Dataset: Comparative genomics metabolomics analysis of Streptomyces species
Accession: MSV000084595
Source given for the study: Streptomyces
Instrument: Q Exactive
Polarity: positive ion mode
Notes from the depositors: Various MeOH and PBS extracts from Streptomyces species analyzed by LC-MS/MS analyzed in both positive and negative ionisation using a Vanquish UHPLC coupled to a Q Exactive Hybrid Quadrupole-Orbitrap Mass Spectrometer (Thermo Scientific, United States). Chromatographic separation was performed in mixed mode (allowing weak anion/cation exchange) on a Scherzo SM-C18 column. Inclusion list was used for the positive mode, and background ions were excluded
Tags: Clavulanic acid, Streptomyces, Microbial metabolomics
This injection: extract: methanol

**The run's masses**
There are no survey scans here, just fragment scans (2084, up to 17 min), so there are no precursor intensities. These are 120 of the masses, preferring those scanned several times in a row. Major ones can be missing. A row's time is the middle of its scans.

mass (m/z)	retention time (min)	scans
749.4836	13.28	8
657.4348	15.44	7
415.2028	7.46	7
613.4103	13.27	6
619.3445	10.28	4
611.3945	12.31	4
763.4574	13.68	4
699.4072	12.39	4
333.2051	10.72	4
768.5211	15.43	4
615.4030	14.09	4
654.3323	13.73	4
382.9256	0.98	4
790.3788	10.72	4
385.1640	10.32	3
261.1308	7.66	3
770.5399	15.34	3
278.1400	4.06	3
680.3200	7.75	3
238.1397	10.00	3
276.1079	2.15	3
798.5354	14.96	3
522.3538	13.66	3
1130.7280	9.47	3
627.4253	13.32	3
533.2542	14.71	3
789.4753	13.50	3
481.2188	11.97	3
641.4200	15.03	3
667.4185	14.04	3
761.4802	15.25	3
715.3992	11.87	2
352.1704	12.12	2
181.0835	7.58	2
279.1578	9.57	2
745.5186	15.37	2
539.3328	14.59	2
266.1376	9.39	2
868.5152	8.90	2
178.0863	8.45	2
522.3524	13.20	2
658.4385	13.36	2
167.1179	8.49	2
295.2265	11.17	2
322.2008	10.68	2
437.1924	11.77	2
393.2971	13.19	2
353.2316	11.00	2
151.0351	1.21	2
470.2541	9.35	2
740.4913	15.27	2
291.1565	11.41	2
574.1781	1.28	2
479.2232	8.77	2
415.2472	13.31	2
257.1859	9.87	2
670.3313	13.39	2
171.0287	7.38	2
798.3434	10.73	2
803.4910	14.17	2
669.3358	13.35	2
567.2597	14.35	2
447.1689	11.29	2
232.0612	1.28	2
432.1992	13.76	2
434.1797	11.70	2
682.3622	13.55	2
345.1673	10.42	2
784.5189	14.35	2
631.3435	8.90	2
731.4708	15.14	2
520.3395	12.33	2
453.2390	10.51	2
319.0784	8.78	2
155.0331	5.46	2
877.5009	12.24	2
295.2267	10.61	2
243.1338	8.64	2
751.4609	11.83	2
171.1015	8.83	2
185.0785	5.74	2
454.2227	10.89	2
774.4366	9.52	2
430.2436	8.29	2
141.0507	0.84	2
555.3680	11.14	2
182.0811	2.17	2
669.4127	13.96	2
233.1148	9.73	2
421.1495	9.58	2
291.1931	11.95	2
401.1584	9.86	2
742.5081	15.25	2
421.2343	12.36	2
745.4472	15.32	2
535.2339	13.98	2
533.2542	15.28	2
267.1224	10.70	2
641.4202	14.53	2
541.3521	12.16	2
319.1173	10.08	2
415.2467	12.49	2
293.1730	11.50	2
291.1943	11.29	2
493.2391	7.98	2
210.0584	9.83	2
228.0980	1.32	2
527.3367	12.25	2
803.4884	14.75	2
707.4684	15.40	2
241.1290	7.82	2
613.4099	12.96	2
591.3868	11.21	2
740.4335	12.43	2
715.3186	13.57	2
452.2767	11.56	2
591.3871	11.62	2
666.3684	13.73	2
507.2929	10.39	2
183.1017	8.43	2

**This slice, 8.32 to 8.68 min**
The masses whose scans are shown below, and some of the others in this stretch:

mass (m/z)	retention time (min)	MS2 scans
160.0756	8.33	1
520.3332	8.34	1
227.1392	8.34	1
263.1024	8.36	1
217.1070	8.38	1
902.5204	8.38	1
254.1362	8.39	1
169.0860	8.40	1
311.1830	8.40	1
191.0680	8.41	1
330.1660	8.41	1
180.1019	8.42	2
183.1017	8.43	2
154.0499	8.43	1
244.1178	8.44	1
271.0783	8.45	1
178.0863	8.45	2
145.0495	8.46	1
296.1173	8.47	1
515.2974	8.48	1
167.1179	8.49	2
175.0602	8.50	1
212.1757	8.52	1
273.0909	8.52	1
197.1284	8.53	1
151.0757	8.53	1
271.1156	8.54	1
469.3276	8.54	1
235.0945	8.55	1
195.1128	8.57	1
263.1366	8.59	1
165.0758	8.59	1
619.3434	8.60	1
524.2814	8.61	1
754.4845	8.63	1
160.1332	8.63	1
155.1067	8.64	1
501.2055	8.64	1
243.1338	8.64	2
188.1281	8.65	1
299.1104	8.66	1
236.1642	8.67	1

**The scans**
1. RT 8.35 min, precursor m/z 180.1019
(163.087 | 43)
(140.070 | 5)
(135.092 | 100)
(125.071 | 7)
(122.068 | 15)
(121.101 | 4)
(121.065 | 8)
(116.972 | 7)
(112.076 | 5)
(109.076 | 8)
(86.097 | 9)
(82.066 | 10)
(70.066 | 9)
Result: Best ion formula, uncertain: C10H14NO2+. Some main peaks are unassigned, so the spectrum may be mixed.

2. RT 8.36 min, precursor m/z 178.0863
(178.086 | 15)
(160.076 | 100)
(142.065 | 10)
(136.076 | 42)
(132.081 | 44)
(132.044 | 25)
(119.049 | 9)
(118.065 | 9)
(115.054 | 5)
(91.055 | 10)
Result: Likely formula C10H11NO2 ([M+H]+, ion C10H12NO2+). Estimated probability 0.87.
Peak formulas, by exact mass:
  91.055 = C7H7+
  115.054 = C9H7+
  118.065 = C8H8N+
  119.049 = C8H7O+
  132.044 = C8H6NO+
  132.081 = C9H10N+
  136.076 = C8H10NO+
  142.065 = C10H8N+
  160.076 = C10H10NO+
  178.086 = precursor
Ranked candidates for C10H11NO2 [M+H]+:
  0.09 3-(2-hydroxyethyl)-1,3-dihydroindol-2-one, O=C1Nc2ccccc2C1CCO
  0.08 3-hydroxy-1,3,4,5-tetrahydro-1-benzazepin-2-one, O=C1Nc2ccccc2CCC1O
  0.04 3a-Hydroxyfuroindoline, OC12CCOC1Nc1ccccc12
  0.03 CC1c2ccccc2NC(=O)C1O (in silico)
  0.76 none of these

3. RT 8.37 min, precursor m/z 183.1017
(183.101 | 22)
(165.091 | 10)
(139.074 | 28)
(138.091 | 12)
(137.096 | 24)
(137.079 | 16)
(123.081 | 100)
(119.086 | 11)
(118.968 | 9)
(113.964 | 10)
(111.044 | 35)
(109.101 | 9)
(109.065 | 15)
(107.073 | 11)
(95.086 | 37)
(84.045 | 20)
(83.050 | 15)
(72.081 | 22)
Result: Composition C10H15O3+; not identified further. Estimated probability 1.00.
Peak formulas, by exact mass:
  83.050 = C5H7O+
  95.086 = C7H11+
  109.065 = C7H9O+
  109.101 = C8H13+
  111.044 = C6H7O2+
  119.086 = C9H11+
  123.081 = C8H11O+
  137.096 = C9H13O+
  165.091 = C10H13O2+
  183.101 = precursor
Ranked candidates for C10H14O3 [M+H]+:
  0.10 (2,2,3-trimethyl-5-oxocyclopent-3-en-1-yl)acetic acid, CC1=CC(=O)C(CC(=O)O)C1(C)C
  0.90 none of these

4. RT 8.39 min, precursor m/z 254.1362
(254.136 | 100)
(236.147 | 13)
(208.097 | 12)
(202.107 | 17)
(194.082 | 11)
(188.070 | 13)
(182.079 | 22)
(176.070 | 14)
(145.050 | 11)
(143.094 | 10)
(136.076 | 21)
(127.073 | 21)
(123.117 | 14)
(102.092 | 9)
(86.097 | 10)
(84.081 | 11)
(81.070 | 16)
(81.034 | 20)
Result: Likely formula C11H21NO4 ([M+Na]+, ion C11H21NNaO4+). This scan alone may not settle the call. Estimated probability 0.79.
Peak formulas, by exact mass:
  81.034 = C5H5O+
  81.070 = C6H9+
  84.081 = C5H10N+
  86.097 = C5H12N+
  102.092 = C5H12NO+
  123.117 = C9H15+
  127.073 = C5H12NaO2+
  136.076 = C8H10NO+
  145.050 = C6H9O4+
  182.079 = C7H13NNaO3+
  202.107 = C9H16NO4+
  254.136 = precursor

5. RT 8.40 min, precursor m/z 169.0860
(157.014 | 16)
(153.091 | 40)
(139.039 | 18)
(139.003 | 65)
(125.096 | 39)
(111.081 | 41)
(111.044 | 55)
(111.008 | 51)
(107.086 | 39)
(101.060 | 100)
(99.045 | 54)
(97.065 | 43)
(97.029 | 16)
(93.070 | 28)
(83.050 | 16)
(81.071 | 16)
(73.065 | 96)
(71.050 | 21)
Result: Mass differences fit CO2 to 125.096. Fragments with one fitting formula: 139.039 C7H7O3+, 125.096 C8H13O+, 111.081 C7H11O+, 111.044 C6H7O2+, 111.008 C5H3O3+, 107.086 C8H11+, 101.060 C5H9O2+, 99.045 C5H7O2+, 97.065 C6H9O+, 97.029 C5H5O2+, 93.070 C7H9+, 83.050 C5H7O+, 81.071 C6H9+, 73.065 C4H9O+, 71.050 C4H7O+. No formula scored well. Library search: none.

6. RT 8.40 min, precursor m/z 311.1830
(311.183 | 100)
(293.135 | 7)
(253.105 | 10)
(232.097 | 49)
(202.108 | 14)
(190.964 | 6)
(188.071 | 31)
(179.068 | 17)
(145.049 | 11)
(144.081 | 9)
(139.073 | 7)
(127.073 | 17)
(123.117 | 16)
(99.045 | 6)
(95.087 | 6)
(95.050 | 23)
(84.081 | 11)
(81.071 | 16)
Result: Fragments with one fitting formula: 144.081 C10H10N+, 123.117 C9H15+, 95.050 C6H7O+, 84.081 C5H10N+, 81.071 C6H9+. No formula scored well. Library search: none.

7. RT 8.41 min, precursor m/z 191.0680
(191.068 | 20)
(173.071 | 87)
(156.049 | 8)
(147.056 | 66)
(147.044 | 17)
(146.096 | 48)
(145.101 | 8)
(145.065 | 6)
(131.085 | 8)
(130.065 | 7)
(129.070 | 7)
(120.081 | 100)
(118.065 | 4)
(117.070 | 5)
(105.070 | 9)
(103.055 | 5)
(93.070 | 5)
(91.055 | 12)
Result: Fragments with one fitting formula: 105.070 C8H9+, 91.055 C7H7+. No formula scored well. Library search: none.

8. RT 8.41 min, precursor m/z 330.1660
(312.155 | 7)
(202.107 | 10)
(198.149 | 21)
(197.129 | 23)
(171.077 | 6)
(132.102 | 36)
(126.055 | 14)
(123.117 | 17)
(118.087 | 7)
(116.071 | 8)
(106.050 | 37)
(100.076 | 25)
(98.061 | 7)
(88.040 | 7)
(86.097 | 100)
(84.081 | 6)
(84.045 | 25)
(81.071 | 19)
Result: Likely formula C14H23N3O6 ([M+H]+, ion C14H24N3O6+). Estimated probability 0.78.
Peak formulas, by exact mass:
  81.071 = C6H9+
  84.045 = C4H6NO+
  84.081 = C5H10N+
  86.097 = C5H12N+
  88.040 = C3H6NO2+
  98.061 = C5H8NO+
  100.076 = C5H10NO+
  106.050 = C3H8NO3+
  116.071 = C5H10NO2+
  118.087 = C5H12NO2+
  123.117 = C9H15+
  126.055 = C6H8NO2+
  132.102 = C6H14NO2+
  171.077 = C7H11N2O3+
  197.129 = C10H17N2O2+
  198.149 = C11H20NO2+
  202.107 = C9H16NO4+

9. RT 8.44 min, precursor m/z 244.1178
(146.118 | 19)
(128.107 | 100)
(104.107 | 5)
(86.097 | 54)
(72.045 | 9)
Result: Composition C11H18NO5+; not identified further. Estimated probability 0.99.
Peak formulas, by exact mass:
  72.045 = C3H6NO+
  86.097 = C5H12N+
  104.107 = C5H14NO+
  128.107 = C7H14NO+
  146.118 = C7H16NO2+

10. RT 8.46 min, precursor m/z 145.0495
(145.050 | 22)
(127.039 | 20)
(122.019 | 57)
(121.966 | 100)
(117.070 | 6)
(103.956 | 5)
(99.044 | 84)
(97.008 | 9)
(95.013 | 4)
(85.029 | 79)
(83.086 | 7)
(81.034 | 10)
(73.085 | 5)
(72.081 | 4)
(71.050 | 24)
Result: Composition C6H9O4+; not identified further. Estimated probability 1.00.
Peak formulas, by exact mass:
  71.050 = C4H7O+
  81.034 = C5H5O+
  85.029 = C4H5O2+
  95.013 = C5H3O2+
  99.044 = C5H7O2+
  127.039 = C6H7O3+
  145.050 = precursor

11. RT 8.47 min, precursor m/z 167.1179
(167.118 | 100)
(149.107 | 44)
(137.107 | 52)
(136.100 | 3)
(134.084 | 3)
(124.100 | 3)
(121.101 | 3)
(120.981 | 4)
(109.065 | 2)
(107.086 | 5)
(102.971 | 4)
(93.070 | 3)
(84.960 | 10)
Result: Composition C9H15N2O+; not identified further. Estimated probability 0.99.
Peak formulas, by exact mass:
  93.070 = C7H9+
  107.086 = C8H11+
  109.065 = C7H9O+
  137.107 = C8H13N2+
  149.107 = C9H13N2+
  167.118 = precursor

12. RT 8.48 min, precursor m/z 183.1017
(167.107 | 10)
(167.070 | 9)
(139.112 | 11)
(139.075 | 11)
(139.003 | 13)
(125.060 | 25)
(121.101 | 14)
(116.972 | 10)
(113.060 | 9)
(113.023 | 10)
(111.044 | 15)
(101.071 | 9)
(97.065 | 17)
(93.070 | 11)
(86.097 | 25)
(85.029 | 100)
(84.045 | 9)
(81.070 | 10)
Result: Mass differences fit CO2 to 139.112. Fragments with one fitting formula: 139.112 C9H15O+, 125.060 C7H9O2+, 121.101 C9H13+, 113.060 C6H9O2+, 113.023 C5H5O3+, 111.044 C6H7O2+, 97.065 C6H9O+, 93.070 C7H9+, 85.029 C4H5O2+, 81.070 C6H9+. No formula scored well. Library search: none.

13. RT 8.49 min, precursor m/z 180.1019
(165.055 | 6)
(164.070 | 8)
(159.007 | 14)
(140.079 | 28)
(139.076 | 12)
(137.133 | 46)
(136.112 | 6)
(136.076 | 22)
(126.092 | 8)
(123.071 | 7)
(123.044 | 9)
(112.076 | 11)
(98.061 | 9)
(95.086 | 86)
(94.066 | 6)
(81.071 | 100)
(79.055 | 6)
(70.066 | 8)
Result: Composition C10H14NO2+; not identified further. Estimated probability 0.99.
Peak formulas, by exact mass:
  70.066 = C4H8N+
  79.055 = C6H7+
  81.071 = C6H9+
  94.066 = C6H8N+
  95.086 = C7H11+
  98.061 = C5H8NO+
  112.076 = C6H10NO+
  123.044 = C7H7O2+
  126.092 = C7H12NO+
  136.076 = C8H10NO+
  136.112 = C9H14N+
  139.076 = C8H11O2+

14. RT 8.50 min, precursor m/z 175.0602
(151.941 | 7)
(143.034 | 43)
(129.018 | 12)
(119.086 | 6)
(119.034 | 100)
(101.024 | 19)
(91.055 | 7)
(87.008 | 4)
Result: Likely formula C7H10O5 ([M+H]+, ion C7H11O5+). Estimated probability 0.93.
Peak formulas, by exact mass:
  87.008 = C3H3O3+
  101.024 = C4H5O3+
  119.034 = C4H7O4+
  129.018 = C5H5O4+
  143.034 = C6H7O4+
Ranked candidates for C7H10O5 [M+H]+:
  0.52 dimethyl 3-oxopentanedioate, COC(=O)CC(=O)CC(=O)OC
  0.08 3-O-[(E)-2-methoxyethenyl] 1-O-methyl propanedioate, COC=COC(=O)CC(=O)OC
  0.04 dimethyl 2-acetylpropanedioate, COC(=O)C(C(C)=O)C(=O)OC
  0.36 none of these

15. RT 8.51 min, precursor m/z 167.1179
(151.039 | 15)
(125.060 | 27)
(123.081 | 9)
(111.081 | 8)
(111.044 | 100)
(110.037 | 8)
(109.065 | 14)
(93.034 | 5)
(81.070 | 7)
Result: Best ion formula, uncertain: C9H15N2O+. This scan alone may not settle the call. Some main peaks are unassigned, so the spectrum may be mixed.

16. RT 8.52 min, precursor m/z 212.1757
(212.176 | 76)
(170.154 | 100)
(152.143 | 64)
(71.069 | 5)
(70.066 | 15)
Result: Likely formula C11H21N3O ([M+H]+, ion C11H22N3O+). Estimated probability 0.80.
Peak formulas, by exact mass:
  70.066 = C4H8N+
  152.143 = C10H18N+
  170.154 = C10H20NO+
  212.176 = precursor

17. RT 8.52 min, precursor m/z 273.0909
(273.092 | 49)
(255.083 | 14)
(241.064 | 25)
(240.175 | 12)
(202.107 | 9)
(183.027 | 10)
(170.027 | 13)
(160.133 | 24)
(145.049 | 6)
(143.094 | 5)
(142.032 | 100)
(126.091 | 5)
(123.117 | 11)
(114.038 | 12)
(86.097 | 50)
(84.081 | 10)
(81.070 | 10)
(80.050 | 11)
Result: Mass differences fit CH4O to 241.064. Formula candidates: C11H17N2O4S+ 0.54. The first would be C11H16N2O4S as [M+H]+. Under C11H17N2O4S+: peaks explained: 241.064 C10H13N2O3S+, 202.107 C9H16NO4+, 170.027 C7H8NO2S+, 145.049 C6H9O4+, 142.032 C6H8NOS+, 126.091 C7H12NO+, 123.117 C9H15+, 114.038 C5H8NS+, 86.097 C5H12N+, 84.081 C5H10N+, 81.070 C6H9+, 80.050 C5H6N+. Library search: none.

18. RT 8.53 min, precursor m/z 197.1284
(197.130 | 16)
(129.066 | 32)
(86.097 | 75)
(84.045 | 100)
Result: Composition C10H17N2O2+; not identified further. Estimated probability 0.93.
Peak formulas, by exact mass:
  84.045 = C4H6NO+
  86.097 = C5H12N+
  129.066 = C5H9N2O2+
  197.130 = precursor

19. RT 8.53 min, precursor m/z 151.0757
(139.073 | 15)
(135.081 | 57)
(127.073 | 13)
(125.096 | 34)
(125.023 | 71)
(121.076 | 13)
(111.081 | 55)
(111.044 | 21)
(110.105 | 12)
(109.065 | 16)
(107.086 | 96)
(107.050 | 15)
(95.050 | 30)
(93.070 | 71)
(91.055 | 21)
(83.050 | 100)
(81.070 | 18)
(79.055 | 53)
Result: Composition C9H11O2+; not identified further. Estimated probability 1.00.
Peak formulas, by exact mass:
  79.055 = C6H7+
  81.070 = C6H9+
  83.050 = C5H7O+
  91.055 = C7H7+
  93.070 = C7H9+
  95.050 = C6H7O+
  107.050 = C7H7O+
  107.086 = C8H11+
  109.065 = C7H9O+
  111.044 = C6H7O2+

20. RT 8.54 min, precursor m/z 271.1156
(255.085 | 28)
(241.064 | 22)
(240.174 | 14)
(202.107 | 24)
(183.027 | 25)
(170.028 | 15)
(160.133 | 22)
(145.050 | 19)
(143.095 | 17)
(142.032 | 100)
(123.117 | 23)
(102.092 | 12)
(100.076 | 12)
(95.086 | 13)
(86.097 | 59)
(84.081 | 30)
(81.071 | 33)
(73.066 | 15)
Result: Fragments with one fitting formula: 102.092 C5H12NO+, 100.076 C5H10NO+, 95.086 C7H11+, 86.097 C5H12N+, 84.081 C5H10N+, 81.071 C6H9+, 73.066 C4H9O+. No formula scored well. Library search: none.

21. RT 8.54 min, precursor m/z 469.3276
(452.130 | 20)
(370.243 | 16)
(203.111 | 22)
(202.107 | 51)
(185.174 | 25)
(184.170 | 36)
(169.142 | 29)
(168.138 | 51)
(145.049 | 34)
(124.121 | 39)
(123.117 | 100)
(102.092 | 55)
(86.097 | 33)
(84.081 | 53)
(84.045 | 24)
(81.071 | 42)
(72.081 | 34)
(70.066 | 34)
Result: Fragments with one fitting formula: 168.138 C10H18NO+, 123.117 C9H15+, 102.092 C5H12NO+, 86.097 C5H12N+, 84.081 C5H10N+, 81.071 C6H9+, 72.081 C4H10N+. Formula candidates: C25H45N2O6+ 0.11. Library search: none.

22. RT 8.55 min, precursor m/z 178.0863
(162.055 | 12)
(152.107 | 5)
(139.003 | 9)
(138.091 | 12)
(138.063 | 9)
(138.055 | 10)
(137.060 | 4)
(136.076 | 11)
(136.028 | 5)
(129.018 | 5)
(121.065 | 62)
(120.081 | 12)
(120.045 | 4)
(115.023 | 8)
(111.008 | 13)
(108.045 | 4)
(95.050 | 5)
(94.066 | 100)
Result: Composition C10H12NO2+; not identified further. Estimated probability 1.00.
Peak formulas, by exact mass:
  94.066 = C6H8N+
  95.050 = C6H7O+
  108.045 = C6H6NO+
  120.045 = C7H6NO+
  120.081 = C8H10N+
  121.065 = C8H9O+
  136.076 = C8H10NO+
  137.060 = C8H9O2+
  138.055 = C7H8NO2+
  162.055 = C9H8NO2+

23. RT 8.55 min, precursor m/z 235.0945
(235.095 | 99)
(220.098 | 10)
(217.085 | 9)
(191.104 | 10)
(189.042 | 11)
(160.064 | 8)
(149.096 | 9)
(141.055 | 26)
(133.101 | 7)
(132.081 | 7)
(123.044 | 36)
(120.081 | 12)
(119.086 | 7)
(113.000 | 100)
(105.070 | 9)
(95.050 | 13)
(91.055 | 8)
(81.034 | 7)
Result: Fragments with one fitting formula: 149.096 C10H13O+, 141.055 C7H9O3+, 133.101 C10H13+, 132.081 C9H10N+, 123.044 C7H7O2+, 119.086 C9H11+, 105.070 C8H9+, 95.050 C6H7O+, 91.055 C7H7+, 81.034 C5H5O+. No formula scored well. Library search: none.

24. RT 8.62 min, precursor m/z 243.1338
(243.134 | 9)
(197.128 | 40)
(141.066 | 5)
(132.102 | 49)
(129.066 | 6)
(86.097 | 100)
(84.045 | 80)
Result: Likely formula C11H18N2O4 ([M+H]+, ion C11H19N2O4+). Estimated probability 0.83. Class: Carboxylic acids and derivatives.
Peak formulas, by exact mass:
  84.045 = C4H6NO+
  86.097 = C5H12N+
  129.066 = C5H9N2O2+
  132.102 = C6H14NO2+
  141.066 = C6H9N2O2+
  197.128 = C10H17N2O2+
  243.134 = precursor
Ranked candidates for C11H18N2O4 [M+H]+:
  0.04 3-(5-butan-2-yl-3,6-dioxopiperazin-2-yl)propanoic acid, CCC(C)C1NC(=O)C(CCC(=O)O)NC1=O
  0.04 PyroglutamylIsoleucine, CCC(C)C(NC(=O)C1CCC(=O)N1)C(=O)O
  0.04 Pyroglutamylleucine, CC(C)CC(NC(=O)C1CCC(=O)N1)C(=O)O
  0.88 none of these

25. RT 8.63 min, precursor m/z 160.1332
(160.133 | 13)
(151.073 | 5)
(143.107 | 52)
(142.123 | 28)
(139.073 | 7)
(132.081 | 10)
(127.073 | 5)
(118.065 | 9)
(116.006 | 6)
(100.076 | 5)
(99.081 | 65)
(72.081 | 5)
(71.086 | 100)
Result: Composition C8H18NO2+; not identified further. Estimated probability 1.00.
Peak formulas, by exact mass:
  71.086 = C5H11+
  72.081 = C4H10N+
  99.081 = C6H11O+
  100.076 = C5H10NO+
  142.123 = C8H16NO+
  143.107 = C8H15O2+
  160.133 = precursor

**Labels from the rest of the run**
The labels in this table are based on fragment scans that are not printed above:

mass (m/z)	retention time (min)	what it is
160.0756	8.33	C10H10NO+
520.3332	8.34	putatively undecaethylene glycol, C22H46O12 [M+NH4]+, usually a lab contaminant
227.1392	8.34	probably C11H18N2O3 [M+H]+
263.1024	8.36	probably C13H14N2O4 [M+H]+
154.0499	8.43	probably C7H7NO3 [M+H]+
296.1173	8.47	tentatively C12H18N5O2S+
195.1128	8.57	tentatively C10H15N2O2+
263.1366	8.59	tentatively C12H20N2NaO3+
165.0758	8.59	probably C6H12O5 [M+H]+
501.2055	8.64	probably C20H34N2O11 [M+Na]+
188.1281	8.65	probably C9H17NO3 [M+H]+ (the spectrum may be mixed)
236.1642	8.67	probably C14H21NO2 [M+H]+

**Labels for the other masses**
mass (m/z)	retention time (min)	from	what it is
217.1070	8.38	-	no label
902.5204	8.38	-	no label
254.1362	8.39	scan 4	probably C11H21NO4 [M+Na]+
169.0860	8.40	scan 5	no label
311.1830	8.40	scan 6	no label
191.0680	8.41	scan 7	no label
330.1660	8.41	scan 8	probably C14H23N3O6 [M+H]+
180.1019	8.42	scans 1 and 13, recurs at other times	tentatively C10H14NO2+ (the spectrum may be mixed) (perhaps background, or a peak's tail)
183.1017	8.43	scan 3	C10H15O3+
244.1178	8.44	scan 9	C11H18NO5+
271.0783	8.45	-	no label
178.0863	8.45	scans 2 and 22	probably C10H11NO2 [M+H]+
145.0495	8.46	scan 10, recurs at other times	C6H9O4+ (perhaps background, or a peak's tail)
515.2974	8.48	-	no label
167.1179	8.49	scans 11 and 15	C9H15N2O+
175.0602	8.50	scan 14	probably C7H10O5 [M+H]+
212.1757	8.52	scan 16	probably C11H21N3O [M+H]+
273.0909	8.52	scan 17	no label
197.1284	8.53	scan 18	C10H17N2O2+
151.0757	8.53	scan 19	C9H11O2+
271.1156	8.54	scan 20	no label
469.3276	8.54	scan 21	no label
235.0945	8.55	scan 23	no label
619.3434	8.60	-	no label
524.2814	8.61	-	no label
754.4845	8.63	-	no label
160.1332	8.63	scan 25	C8H18NO2+
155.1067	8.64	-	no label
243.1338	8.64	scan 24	probably C11H18N2O4 [M+H]+
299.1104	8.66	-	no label